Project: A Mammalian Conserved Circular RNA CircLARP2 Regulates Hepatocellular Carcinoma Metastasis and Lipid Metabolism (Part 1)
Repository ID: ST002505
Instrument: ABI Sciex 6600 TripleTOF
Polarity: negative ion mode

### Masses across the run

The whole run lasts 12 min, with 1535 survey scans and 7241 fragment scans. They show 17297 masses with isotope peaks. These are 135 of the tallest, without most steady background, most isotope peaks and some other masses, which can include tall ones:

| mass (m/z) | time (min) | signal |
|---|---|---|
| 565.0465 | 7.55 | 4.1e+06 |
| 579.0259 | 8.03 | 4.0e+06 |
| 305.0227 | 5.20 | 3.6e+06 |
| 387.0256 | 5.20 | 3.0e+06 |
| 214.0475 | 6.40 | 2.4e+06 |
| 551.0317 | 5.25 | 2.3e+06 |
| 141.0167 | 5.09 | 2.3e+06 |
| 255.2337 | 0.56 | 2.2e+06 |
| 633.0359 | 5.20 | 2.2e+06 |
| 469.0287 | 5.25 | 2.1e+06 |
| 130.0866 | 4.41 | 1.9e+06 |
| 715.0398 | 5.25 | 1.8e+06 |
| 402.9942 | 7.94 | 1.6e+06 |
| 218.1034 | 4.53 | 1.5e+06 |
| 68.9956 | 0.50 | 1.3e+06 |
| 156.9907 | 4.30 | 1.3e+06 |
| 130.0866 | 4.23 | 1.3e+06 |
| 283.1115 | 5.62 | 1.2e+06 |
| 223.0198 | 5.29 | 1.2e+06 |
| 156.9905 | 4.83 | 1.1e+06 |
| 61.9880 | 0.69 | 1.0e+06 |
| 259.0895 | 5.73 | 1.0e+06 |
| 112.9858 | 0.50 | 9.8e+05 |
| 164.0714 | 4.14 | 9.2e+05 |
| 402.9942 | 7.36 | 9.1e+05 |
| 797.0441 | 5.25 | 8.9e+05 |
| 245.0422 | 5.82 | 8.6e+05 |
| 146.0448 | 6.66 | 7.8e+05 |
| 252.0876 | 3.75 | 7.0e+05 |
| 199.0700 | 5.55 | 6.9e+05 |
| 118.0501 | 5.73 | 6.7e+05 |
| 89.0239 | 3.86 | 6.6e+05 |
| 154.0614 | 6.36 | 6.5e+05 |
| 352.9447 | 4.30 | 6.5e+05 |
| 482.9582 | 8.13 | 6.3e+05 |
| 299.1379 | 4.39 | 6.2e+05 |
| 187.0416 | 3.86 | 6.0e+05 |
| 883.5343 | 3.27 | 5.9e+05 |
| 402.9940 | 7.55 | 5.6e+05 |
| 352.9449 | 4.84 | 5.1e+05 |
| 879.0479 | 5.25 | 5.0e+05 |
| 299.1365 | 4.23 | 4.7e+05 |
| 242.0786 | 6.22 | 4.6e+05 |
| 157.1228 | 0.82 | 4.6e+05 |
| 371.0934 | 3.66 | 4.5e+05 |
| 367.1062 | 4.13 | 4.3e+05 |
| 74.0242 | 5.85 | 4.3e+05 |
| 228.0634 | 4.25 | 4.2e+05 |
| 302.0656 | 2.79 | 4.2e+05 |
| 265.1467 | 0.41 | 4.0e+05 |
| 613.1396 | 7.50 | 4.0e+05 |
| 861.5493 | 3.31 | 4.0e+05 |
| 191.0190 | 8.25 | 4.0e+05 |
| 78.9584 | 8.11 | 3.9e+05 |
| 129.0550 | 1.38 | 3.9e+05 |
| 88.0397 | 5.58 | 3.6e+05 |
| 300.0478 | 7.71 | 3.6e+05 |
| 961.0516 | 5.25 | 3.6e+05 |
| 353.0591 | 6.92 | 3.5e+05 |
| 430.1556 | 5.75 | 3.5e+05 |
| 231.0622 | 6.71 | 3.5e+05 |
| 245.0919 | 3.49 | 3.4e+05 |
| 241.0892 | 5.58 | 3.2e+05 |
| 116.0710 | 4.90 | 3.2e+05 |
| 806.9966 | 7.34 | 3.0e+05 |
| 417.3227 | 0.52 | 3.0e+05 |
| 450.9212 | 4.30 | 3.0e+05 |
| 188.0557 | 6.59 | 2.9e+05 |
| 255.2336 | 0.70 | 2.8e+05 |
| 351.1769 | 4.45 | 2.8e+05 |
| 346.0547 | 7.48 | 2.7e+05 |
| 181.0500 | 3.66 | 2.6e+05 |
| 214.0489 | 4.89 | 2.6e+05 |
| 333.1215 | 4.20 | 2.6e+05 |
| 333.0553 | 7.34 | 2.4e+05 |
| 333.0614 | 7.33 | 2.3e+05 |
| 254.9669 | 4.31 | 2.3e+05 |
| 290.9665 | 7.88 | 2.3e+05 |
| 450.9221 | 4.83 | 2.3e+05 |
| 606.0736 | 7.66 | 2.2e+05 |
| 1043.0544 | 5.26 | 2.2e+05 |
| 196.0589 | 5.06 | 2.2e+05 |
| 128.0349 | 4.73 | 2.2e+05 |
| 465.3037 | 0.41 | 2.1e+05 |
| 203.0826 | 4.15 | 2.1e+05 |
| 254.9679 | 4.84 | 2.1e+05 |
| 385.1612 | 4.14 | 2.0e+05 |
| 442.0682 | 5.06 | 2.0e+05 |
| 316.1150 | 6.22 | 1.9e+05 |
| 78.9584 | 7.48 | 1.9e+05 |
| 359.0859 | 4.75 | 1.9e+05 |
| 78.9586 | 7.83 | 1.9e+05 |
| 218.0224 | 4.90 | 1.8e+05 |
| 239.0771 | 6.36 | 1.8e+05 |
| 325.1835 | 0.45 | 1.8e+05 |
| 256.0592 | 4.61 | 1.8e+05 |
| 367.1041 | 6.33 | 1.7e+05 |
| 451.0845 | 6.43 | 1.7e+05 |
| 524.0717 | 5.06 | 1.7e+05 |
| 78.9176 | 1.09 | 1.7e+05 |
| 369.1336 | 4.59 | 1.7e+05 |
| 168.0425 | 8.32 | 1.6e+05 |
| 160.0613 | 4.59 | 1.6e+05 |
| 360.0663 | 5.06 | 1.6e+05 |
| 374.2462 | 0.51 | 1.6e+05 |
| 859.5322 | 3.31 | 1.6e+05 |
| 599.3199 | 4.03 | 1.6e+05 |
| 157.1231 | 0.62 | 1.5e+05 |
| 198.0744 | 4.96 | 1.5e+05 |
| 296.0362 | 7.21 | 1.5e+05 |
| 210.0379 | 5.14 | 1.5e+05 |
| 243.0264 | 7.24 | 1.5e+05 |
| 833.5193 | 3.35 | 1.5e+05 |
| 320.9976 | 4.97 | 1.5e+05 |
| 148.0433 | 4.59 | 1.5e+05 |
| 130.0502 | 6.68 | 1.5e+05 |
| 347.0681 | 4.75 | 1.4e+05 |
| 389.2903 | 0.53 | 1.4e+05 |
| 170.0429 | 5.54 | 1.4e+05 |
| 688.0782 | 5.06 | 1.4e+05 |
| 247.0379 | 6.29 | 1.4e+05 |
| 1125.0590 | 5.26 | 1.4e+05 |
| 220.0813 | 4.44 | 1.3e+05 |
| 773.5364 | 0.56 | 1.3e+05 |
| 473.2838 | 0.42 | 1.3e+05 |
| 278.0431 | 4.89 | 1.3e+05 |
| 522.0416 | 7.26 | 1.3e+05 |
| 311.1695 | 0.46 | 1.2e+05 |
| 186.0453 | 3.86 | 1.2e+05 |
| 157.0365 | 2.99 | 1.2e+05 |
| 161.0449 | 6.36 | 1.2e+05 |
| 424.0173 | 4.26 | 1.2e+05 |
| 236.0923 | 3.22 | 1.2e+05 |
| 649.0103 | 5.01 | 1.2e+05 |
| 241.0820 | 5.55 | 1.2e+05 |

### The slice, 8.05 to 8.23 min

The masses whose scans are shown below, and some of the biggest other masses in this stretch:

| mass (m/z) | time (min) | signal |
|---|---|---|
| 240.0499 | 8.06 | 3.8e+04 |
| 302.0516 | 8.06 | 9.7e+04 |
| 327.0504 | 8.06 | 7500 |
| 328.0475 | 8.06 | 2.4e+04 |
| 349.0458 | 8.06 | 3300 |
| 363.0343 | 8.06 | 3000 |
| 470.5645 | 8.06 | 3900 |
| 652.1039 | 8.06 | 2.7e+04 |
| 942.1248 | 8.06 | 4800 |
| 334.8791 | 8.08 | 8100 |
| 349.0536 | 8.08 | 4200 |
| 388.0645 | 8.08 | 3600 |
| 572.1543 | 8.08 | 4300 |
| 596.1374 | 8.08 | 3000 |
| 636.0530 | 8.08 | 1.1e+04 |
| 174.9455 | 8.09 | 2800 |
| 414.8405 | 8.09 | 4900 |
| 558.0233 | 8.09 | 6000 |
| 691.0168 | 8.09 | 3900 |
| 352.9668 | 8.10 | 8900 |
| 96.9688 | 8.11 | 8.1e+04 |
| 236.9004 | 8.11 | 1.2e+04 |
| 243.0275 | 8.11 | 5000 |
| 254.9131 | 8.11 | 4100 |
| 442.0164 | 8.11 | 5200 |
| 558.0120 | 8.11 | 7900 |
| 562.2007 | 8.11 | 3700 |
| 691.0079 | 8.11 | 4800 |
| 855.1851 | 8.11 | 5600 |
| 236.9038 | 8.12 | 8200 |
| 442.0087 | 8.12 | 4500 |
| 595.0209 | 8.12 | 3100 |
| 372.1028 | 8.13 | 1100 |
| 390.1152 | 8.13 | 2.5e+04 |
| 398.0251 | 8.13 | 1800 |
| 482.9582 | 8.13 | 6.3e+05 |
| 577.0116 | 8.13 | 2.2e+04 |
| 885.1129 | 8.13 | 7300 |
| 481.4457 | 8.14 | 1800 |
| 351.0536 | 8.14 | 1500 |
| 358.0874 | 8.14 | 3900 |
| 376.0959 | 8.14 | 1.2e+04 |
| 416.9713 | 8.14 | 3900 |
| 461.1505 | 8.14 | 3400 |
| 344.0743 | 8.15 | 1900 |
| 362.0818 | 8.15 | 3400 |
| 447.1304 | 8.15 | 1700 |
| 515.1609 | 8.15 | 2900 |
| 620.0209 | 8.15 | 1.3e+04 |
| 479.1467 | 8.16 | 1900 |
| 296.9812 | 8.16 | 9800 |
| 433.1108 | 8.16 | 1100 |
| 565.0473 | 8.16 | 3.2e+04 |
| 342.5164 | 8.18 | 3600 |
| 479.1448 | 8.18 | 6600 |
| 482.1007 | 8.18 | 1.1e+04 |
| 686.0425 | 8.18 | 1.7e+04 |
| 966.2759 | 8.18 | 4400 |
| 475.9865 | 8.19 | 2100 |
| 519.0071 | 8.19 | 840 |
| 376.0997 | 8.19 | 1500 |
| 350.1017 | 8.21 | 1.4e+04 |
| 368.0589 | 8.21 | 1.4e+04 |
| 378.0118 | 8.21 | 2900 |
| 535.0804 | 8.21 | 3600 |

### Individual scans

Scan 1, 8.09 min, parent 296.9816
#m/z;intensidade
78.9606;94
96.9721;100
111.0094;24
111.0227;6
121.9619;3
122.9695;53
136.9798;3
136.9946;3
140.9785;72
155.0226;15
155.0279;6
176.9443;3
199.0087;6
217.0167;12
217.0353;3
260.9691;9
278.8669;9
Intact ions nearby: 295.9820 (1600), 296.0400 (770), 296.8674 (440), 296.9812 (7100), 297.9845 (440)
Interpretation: Reads as inorganic or metal-containing ion. Estimated probability 0.80.

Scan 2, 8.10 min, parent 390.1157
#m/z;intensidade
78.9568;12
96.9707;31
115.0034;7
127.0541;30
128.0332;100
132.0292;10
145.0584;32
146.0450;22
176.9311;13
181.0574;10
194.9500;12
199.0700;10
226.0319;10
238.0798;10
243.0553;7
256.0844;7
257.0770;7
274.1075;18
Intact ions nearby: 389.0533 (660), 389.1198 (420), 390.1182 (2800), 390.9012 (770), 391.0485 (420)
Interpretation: The ion is C14H20N3O10-.

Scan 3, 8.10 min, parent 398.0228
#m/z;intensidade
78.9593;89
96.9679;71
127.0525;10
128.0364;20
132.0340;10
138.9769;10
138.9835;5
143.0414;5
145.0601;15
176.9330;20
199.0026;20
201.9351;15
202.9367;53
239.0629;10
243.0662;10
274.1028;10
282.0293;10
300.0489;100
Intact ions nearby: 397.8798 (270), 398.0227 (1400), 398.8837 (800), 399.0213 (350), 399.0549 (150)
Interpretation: The ion is C8H18NO13P2-. Estimated probability 0.96.
Peak assignments:
300.0489 C8H15NO9P-
199.0026 C4H8O7P-
128.0364 C5H6NO3-
127.0525 C3H12O3P-
78.9593 O3P-

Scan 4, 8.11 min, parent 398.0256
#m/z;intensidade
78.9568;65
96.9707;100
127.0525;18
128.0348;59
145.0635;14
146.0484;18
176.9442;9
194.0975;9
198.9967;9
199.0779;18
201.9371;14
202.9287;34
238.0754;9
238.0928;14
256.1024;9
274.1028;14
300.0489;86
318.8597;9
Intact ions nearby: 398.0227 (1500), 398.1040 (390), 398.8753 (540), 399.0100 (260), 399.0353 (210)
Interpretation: The ion is C8H18NO13P2-. This scan alone may not settle the call. Estimated probability 0.94.
Peak assignments:
300.0489 C8H15NO9P-
128.0348 C5H6NO3-
127.0525 C3H12O3P-
96.9707 H2O4P-

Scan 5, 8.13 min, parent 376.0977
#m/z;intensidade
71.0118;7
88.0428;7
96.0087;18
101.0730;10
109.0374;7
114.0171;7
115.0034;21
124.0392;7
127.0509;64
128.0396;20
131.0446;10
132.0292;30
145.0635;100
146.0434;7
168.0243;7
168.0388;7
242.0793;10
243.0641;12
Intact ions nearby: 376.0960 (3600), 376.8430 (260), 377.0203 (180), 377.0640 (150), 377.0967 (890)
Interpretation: Ion C13H18N3O10-, likely [M-H]- of C13H19N3O10; structure open. Estimated probability 0.94. Class: Carboxylic acids and derivatives.
Peak assignments:
132.0292 C4H6NO4-
127.0509 C5H7N2O2-
124.0392 C6H6NO2-
115.0034 C4H3O4-
101.0730 C4H9N2O-
96.0087 C4H2NO2-
Ranked candidates for C13H19N3O10 [M-H]-:
Glu-Asp-Asp, NC(CCC(=O)O)C(=O)NC(CC(=O)O)C(=O)NC(CC(=O)O)C(=O)O 0.19
NC(CCC(=O)NC(CC(=O)O)C(=O)NC(CC(=O)O)C(=O)O)C(=O)O (in silico) 0.16
other 0.65

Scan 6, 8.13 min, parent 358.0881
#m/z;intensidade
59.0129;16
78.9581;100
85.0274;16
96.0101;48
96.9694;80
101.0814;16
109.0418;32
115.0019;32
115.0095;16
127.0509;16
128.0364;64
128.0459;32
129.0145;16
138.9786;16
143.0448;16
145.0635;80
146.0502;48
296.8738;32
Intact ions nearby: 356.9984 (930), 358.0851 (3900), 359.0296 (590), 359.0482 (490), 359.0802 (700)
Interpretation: Best ion formula, uncertain: C13H16N3O9-. Another ion of the same compound would help confirm this. Estimated probability 0.89.
Peak assignments:
143.0448 C5H7N2O3-
128.0459 C4H6N3O2-
128.0364 C5H6NO3-
127.0509 C5H7N2O2-
109.0418 C5H5N2O-
96.0101 C4H2NO2-
59.0129 C2H3O2-

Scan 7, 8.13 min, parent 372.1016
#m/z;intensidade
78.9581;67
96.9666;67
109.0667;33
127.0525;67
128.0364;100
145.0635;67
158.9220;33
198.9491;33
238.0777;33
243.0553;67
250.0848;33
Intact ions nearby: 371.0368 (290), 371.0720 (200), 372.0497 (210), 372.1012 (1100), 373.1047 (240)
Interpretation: Best ion formula, uncertain: C14H18N3O9-. Another ion of the same compound would help confirm this.

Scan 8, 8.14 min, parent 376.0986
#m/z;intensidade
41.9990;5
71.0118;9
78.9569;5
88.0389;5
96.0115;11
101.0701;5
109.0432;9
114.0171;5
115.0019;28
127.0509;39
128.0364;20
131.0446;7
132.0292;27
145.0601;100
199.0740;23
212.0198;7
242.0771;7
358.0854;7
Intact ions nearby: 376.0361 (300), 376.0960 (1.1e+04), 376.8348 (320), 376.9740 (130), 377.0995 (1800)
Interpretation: Ion C13H18N3O10-, likely [M-H]- of C13H19N3O10; structure open. Estimated probability 0.94. Class: Carboxylic acids and derivatives.
Peak assignments:
242.0771 C9H12N3O5-
212.0198 C8H6NO6-
132.0292 C4H6NO4-
128.0364 C5H6NO3-
127.0509 C5H7N2O2-
41.9990 CNO-
Ranked candidates for C13H19N3O10 [M-H]-:
Glu-Asp-Asp, NC(CCC(=O)O)C(=O)NC(CC(=O)O)C(=O)NC(CC(=O)O)C(=O)O 0.19
NC(CCC(=O)NC(CC(=O)O)C(=O)NC(CC(=O)O)C(=O)O)C(=O)O (in silico) 0.16
other 0.65

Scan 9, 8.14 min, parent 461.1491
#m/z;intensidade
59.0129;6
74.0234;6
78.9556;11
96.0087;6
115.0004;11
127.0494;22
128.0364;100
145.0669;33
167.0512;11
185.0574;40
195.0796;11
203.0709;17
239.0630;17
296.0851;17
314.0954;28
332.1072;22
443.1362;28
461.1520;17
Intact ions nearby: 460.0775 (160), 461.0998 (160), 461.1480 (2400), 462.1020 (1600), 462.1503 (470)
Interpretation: Losses from the precursor: H2O to 443.1362, C5H7NO3 to 332.1072. Fragments with one fitting formula: 96.0087 C4H2NO2-, 74.0234 C2H4NO2-, 59.0129 C2H3O2-. Formula: undetermined. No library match.

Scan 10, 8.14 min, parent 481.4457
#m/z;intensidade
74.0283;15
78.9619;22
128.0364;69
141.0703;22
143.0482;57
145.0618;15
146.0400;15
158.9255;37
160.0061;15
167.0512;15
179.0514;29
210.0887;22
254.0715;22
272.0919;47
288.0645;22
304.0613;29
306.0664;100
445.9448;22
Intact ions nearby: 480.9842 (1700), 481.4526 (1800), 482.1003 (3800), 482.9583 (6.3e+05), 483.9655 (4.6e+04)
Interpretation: Formula: undetermined. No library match.

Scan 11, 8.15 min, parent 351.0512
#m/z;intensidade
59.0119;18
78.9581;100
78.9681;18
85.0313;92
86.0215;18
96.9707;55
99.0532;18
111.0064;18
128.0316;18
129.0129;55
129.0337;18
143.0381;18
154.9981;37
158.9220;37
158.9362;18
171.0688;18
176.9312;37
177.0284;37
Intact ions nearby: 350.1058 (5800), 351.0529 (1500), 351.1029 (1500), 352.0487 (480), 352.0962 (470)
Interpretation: Best ion formula, uncertain: C12H16O10P-. This scan alone may not settle the call. Much of the strong signal is not assigned to this ion. The spectrum may be mixed.

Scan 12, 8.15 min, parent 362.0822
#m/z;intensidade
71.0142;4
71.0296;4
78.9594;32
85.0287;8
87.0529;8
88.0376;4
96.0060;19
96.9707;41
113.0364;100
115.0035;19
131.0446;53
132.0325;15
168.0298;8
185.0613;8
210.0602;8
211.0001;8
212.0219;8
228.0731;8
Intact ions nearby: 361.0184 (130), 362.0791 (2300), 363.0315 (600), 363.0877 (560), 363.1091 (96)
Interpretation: Ion C12H16N3O10-, likely [M-H]- of C12H17N3O10; structure open. This scan alone may not settle the call. Estimated probability 0.92.
Peak assignments:
210.0602 C6H12NO7-
168.0298 C7H6NO4-
115.0035 C4H3O4-
113.0364 C4H5N2O2-
85.0287 C4H5O2-
Ranked candidates for C12H17N3O10 [M-H]-:
Asp-Asp-Asp, NC(CC(=O)O)C(=O)NC(CC(=O)O)C(=O)NC(CC(=O)O)C(=O)O 0.41
other 0.59

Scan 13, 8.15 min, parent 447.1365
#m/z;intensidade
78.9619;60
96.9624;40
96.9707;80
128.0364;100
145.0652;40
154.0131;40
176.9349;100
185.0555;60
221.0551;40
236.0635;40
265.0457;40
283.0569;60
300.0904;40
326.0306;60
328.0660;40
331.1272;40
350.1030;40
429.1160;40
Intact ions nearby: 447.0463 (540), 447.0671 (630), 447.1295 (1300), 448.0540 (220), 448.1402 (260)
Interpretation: Best ion formula, uncertain: C14H28N2O12P-. Another ion of the same compound would help confirm this. Estimated probability 0.66.
Peak assignments:
350.1030 C13H21NO8P-
331.1272 C10H24N2O8P-
185.0555 C7H9N2O4-
154.0131 C6H4NO4-
145.0652 C10H9O-
128.0364 C5H6NO3-
96.9707 H2O4P-

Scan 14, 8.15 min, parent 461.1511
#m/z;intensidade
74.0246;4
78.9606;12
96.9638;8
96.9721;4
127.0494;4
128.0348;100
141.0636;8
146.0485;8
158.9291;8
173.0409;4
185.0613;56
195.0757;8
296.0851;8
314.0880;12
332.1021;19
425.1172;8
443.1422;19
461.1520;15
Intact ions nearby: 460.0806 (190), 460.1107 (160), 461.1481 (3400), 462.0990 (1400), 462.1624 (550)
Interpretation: Losses from the precursor: H2O to 443.1422. Fragments with one fitting formula: 128.0348 C5H6NO3-. Ranked ion formulas (unconfirmed): C17H25N4O11-, score 0.23. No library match.

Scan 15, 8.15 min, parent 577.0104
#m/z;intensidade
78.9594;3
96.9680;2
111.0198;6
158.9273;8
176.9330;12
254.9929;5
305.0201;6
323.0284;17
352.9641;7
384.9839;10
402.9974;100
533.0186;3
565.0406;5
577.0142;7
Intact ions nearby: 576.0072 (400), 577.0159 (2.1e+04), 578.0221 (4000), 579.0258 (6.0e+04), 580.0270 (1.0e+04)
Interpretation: Ion C15H19N2O18P2-, likely [M-H]- of C15H20N2O18P2; structure open. Estimated probability 0.97. Class: Pyrimidine nucleotides.
Peak assignments:
577.0142 precursor
111.0198 C4H3N2O2-
Ranked candidates for C15H20N2O18P2 [M-H]-:
O=C(O)C1OC(OP(=O)(O)OP(=O)(O)OCC2OC(n3ccc(=O)[nH]c3=O)C(O)C2O)C(O)C(O)C1=O (in silico) 0.15
other 0.85

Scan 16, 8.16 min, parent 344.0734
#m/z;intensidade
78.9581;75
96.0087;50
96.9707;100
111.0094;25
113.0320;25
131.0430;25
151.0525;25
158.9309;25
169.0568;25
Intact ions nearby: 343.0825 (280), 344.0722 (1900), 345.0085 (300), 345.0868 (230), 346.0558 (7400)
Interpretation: Best ion formula, uncertain: C12H14N3O9-. Another ion of the same compound would help confirm this. Much of the strong signal is not assigned to this ion.

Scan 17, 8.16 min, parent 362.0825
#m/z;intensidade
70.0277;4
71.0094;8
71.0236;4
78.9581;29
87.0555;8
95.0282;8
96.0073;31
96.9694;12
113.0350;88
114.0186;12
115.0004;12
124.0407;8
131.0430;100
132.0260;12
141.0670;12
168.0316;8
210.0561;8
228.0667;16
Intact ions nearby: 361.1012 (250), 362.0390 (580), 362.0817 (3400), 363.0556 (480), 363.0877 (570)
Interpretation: The ion is C12H16N3O10-. This scan alone may not settle the call.

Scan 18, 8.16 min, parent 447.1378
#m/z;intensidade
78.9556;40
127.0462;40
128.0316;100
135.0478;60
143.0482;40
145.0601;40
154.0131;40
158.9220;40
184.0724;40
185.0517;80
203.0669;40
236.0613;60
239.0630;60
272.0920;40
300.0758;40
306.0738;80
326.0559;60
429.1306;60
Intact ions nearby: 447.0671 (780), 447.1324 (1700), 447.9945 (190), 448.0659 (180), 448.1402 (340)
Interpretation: Ion C14H28N2O12P-, likely [M+CH3COO]- of C12H25N2O10P; structure open. Another ion of the same compound would help confirm this. Estimated probability 0.82.
Peak assignments:
429.1306 C14H26N2O11P-
306.0738 C11H17NO7P-
203.0669 C7H11N2O5-
154.0131 C6H4NO4-
143.0482 C3H12O4P-

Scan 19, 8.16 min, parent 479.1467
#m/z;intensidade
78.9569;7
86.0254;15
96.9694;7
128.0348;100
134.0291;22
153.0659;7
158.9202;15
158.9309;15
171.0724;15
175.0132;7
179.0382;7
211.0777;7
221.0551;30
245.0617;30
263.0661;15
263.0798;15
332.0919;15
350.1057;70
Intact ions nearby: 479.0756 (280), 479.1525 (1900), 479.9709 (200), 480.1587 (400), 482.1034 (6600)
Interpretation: Losses from the precursor: C5H7NO3 to 350.1057. Fragments with one fitting formula: 128.0348 C5H6NO3-, 86.0254 C3H4NO2-. Formula: undetermined. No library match.

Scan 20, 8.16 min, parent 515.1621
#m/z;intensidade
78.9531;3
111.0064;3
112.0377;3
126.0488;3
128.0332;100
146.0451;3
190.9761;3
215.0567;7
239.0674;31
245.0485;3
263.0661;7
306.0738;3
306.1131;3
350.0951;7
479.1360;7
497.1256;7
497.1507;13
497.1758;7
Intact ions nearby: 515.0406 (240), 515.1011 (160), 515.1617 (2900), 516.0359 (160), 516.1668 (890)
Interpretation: Ion C20H27N4O12-, likely [M-H]- of C20H28N4O12; structure open. This scan alone may not settle the call. Estimated probability 0.80.
Peak assignments:
497.1507 C20H25N4O11-
263.0661 C12H11N2O5-
239.0674 C10H11N2O5-
Ranked candidates for C20H28N4O12 [M-H]-:
O=C(O)CCC(NC(=O)C(CCC(=O)O)NC(=O)C(CCC(=O)O)NC(=O)C1CCC(=O)N1)C(=O)O (in silico) 0.10
O=C(O)CCC1NC(=O)C(CCC(=O)O)NC(=O)C(CCC(=O)O)NC(=O)C(CCC(=O)O)NC1=O (in silico) 0.05
other 0.85

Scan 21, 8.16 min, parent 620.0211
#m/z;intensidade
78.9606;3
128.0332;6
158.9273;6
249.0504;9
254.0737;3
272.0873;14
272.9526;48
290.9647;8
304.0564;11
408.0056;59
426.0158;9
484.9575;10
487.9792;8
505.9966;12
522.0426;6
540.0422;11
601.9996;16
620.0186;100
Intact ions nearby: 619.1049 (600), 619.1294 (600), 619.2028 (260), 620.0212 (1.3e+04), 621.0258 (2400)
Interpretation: Ion C15H21N5O16P3-, likely [M-H]- of C15H22N5O16P3; structure open. Estimated probability 0.83. Class: Purine nucleotides.
Peak assignments:
620.0186 precursor
522.0426 C15H18N5O12P2-
487.9792 C10H13N5O12P3-
484.9575 C12H12N2O13P3-
272.0873 C10H14N3O6-

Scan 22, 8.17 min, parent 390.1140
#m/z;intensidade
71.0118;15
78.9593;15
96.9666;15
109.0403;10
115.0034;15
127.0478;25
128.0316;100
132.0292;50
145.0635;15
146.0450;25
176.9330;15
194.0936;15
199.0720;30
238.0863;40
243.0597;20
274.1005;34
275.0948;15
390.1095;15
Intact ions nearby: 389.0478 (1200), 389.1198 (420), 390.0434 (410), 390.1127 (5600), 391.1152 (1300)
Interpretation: The ion is C14H20N3O10-.

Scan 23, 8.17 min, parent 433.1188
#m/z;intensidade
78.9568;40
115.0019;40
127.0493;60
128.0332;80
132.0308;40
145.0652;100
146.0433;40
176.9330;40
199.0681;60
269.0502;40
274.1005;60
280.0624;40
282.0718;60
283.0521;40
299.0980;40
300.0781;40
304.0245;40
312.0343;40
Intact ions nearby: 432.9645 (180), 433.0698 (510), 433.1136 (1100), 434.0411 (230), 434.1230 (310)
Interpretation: Formula: undetermined. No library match.

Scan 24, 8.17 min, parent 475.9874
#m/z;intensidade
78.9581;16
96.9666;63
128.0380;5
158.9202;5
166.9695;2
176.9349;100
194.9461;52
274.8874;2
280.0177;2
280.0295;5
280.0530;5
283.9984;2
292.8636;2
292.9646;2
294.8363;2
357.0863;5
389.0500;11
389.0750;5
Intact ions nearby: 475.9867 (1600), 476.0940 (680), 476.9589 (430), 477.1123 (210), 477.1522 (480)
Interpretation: Reads as inorganic or metal-containing ion. Estimated probability 0.80.

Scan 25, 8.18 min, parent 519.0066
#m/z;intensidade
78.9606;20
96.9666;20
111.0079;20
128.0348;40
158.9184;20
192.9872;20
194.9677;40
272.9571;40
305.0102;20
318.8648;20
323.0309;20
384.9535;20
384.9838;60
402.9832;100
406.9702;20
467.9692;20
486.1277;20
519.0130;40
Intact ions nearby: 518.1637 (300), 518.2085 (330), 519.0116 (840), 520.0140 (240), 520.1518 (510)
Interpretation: Reads as inorganic or metal-containing ion. Estimated probability 0.65. The spectrum may be mixed.

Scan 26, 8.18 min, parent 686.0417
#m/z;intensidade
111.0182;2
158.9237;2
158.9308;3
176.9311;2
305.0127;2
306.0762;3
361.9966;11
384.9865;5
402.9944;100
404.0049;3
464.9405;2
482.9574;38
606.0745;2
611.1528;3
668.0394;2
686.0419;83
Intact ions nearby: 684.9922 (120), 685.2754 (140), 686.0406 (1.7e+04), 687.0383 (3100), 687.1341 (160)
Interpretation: Ion C17H27N3O20P3-, likely [M-H]- of C17H28N3O20P3; structure open. Estimated probability 0.96.
Ranked candidates for C17H28N3O20P3 [M-H]-:
CC(=O)NC1C(OP(=O)(O)OP(=O)(O)OCC2OC(n3ccc(=O)[nH]c3=O)C(O)C2O)OC(CO)C(O)C1OP(=O)(O)O 0.16
CC(=O)NC1C(OP(=O)(O)OP(=O)(O)OP(=O)(O)OCC2OC(n3ccc(=O)[nH]c3=O)C(O)C2O)OC(CO)C(O)C1O (in silico) 0.15
CC(=O)NC1C(OP(=O)(O)OP(=O)(O)OCC2OC(n3ccc(=O)[nH]c3=O)C(O)C2O)OC(COP(=O)(O)O)C(O)C1O 0.06
other 0.63

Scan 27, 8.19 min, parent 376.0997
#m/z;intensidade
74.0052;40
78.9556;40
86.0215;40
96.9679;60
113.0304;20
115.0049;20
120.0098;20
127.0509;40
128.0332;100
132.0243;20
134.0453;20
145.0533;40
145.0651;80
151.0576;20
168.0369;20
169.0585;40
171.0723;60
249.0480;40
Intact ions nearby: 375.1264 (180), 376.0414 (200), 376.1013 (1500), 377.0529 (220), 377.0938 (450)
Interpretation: The ion is C13H18N3O10-. This scan alone may not settle the call.

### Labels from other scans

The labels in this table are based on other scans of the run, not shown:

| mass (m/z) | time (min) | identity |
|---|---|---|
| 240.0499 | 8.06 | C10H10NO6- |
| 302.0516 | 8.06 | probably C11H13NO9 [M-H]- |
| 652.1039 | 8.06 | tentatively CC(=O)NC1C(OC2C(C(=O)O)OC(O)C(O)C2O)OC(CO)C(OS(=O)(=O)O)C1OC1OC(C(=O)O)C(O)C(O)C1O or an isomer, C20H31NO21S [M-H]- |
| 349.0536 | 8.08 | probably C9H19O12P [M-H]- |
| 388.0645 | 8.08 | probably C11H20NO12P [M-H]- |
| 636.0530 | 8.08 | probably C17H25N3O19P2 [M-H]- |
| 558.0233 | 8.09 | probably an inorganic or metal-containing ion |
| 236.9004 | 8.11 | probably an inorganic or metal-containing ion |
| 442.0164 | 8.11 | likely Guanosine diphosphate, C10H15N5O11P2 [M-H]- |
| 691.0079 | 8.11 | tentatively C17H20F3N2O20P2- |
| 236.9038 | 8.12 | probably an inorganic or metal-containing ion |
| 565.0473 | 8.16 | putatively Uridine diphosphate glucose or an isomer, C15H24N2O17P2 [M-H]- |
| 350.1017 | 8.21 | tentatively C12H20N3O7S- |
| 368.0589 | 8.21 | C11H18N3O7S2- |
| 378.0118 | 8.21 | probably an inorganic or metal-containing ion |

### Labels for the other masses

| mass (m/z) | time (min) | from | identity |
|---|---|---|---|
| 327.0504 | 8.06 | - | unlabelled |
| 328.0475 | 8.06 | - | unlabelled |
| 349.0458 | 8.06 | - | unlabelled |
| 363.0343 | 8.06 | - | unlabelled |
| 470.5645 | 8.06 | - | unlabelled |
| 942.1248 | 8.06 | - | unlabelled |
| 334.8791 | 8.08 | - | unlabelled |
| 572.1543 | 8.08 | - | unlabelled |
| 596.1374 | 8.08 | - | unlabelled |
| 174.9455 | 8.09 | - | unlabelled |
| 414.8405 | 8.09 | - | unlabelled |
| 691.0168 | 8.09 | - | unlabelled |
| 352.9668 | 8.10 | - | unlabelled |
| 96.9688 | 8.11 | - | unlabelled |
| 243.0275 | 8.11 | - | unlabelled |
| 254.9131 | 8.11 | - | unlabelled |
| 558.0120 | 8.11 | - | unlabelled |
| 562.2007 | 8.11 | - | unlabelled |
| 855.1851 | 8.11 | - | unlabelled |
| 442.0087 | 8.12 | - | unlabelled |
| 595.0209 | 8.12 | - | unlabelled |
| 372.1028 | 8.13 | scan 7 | tentatively C14H18N3O9- |
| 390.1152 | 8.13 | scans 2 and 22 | probably C14H20N3O10- |
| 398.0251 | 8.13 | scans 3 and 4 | C8H18NO13P2- |
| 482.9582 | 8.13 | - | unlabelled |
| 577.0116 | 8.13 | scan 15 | probably C15H20N2O18P2 [M-H]- |
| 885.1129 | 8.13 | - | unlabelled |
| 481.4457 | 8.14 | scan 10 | unlabelled |
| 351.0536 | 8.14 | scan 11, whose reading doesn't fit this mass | unlabelled |
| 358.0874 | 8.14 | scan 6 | tentatively C13H16N3O9- |
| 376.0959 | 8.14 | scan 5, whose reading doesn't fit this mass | unlabelled |
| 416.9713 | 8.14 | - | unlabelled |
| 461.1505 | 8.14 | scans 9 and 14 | unlabelled |
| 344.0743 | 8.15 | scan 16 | tentatively C12H14N3O9- (the spectrum may be mixed) |
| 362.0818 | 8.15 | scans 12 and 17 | probably C12H17N3O10 [M-H]- |
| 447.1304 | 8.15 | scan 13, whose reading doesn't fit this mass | unlabelled |
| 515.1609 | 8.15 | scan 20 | probably C20H28N4O12 [M-H]- |
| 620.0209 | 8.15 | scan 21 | probably C15H22N5O16P3 [M-H]- |
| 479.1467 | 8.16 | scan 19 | unlabelled |
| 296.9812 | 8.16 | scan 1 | probably an inorganic or metal-containing ion |
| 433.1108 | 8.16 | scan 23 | unlabelled |
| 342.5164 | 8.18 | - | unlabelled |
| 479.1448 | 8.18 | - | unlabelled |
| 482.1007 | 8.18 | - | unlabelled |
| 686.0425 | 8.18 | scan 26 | probably C17H28N3O20P3 [M-H]- |
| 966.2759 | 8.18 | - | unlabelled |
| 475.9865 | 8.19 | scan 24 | probably an inorganic or metal-containing ion |
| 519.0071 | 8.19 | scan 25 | probably an inorganic or metal-containing ion |
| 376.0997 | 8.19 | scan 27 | probably C13H18N3O10- |
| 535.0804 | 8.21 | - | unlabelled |